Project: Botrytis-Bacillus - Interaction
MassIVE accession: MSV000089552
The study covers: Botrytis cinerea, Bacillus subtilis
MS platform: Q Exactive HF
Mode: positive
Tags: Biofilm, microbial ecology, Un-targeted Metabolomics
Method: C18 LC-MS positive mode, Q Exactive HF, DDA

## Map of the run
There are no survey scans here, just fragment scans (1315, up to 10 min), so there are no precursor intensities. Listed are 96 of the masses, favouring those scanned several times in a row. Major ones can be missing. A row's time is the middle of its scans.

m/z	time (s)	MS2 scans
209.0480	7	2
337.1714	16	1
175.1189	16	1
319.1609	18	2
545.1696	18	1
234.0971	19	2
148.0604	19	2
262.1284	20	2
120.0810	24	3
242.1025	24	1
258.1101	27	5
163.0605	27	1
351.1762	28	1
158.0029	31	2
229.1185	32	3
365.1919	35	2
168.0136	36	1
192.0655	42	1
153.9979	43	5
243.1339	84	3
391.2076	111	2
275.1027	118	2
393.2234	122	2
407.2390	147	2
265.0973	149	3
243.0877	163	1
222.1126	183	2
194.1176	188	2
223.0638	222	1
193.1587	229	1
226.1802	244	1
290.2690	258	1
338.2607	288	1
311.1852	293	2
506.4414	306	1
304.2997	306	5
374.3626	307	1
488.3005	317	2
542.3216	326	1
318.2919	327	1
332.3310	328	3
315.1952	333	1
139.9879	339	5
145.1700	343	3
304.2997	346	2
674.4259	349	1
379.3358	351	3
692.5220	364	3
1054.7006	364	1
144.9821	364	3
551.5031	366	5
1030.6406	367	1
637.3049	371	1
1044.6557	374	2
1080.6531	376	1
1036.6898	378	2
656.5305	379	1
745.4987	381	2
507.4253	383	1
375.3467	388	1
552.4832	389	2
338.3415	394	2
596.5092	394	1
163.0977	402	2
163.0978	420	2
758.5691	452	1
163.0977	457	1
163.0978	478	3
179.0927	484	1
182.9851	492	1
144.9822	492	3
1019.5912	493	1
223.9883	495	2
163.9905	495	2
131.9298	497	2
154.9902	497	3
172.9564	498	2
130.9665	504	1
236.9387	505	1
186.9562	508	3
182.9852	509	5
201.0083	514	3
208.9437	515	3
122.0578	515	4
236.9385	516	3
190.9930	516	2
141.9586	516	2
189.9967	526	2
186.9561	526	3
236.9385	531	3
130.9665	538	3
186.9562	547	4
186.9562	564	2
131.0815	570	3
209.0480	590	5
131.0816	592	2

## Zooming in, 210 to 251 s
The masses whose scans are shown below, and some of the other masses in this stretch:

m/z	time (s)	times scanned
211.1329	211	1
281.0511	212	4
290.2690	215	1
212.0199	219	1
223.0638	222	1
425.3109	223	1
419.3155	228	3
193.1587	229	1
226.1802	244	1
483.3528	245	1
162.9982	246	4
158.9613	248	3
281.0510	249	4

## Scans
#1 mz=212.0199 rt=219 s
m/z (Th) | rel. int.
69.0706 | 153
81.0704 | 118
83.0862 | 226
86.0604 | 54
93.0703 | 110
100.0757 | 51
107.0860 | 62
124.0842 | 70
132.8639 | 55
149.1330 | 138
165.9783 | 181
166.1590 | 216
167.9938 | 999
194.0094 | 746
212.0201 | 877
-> [M+H]+ of C9H9NOS2, probably 2-(1,3-benzothiazol-2-ylsulfanyl)ethanol, OCCSc1nc2ccccc2s1. Likely class: Benzothiazoles.
Ranked candidates for C9H9NOS2 [M+H]+: 2-(1,3-benzothiazol-2-ylsulfanyl)ethanol, OCCSc1nc2ccccc2s1, p=0.75 | not listed, p=0.25
Assigned peaks: 212.0201 = C9H10NOS2+ (precursor) | 194.0094 = C9H8NS2+ (H2O lost) | 167.9938 = C7H6NS2+ (C2H4O lost) | 165.9783 = C7H4NS2+ (C2H6O lost) | 93.0703 = C7H9+ | 81.0704 = C6H9+

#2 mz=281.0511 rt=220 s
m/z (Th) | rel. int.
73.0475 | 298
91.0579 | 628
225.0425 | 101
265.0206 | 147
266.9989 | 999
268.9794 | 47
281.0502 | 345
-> Reads as siloxane background ion.

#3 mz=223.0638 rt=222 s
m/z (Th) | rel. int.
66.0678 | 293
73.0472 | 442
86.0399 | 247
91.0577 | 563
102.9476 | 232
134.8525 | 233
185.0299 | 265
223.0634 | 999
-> Reads as siloxane background ion. This scan alone may not settle the call.

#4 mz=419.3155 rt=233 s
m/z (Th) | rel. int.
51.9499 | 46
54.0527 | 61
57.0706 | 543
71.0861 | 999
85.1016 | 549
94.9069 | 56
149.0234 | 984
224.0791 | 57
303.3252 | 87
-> Likely formula C26H42O4 ([M+H]+, ion C26H43O4+).
Assigned peaks: 149.0234 = C8H5O3+ | 85.1016 = C6H13+ | 71.0861 = C5H11+ | 57.0706 = C4H9+

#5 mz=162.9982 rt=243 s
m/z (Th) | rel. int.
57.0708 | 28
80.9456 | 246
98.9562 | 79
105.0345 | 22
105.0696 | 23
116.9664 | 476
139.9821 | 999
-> Reads as inorganic or metal-containing ion.

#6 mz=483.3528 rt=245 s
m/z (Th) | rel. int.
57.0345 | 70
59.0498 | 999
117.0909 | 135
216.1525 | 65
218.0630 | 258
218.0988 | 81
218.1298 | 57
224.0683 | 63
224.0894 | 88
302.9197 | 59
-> Tentatively PPG (8), CC(O)COC(C)COC(C)COC(C)COC(C)COC(C)COC(C)COC(C)CO (C24H50O9, [M+H]+). Likely class: Organooxygen compounds.
Ranked candidates for C24H50O9 [M+H]+: PPG (8), CC(O)COC(C)COC(C)COC(C)COC(C)COC(C)COC(C)COC(C)CO, p=0.54 | not listed, p=0.46
Assigned peaks: 117.0909 = C6H13O2+ | 59.0498 = C3H7O+ | 57.0345 = C3H5O+

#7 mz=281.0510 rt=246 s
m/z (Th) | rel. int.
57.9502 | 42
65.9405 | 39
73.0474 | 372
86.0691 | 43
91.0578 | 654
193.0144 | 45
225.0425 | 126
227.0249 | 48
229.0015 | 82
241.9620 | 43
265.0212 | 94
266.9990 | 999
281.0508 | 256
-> Reads as siloxane background ion.

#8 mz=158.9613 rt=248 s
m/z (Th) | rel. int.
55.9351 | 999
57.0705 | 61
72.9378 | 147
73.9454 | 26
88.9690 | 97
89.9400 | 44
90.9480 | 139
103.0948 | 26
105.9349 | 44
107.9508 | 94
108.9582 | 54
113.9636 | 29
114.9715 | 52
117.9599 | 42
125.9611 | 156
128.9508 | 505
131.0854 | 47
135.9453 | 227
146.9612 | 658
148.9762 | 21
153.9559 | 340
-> Reads as salt cluster ion.

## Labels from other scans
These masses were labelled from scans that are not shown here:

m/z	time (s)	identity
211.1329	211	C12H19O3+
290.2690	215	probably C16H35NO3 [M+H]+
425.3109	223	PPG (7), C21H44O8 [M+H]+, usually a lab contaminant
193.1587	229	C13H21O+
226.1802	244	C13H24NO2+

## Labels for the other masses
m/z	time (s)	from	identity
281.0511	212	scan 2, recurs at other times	probably a siloxane background ion (perhaps background, or a peak's tail)
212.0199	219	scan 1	likely 2-(1,3-benzothiazol-2-ylsulfanyl)ethanol, C9H9NOS2 [M+H]+, usually a lab contaminant
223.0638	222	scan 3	probably a siloxane background ion
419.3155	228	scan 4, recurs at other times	probably C26H42O4 [M+H]+ (perhaps background, or a peak's tail)
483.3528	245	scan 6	tentatively PPG (8), C24H50O9 [M+H]+, usually a lab contaminant
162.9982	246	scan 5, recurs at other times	probably an inorganic or metal-containing ion (perhaps background, or a peak's tail)
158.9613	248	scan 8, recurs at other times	probably a salt cluster ion (perhaps background, or a peak's tail)
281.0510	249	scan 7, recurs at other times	probably a siloxane background ion (perhaps background, or a peak's tail)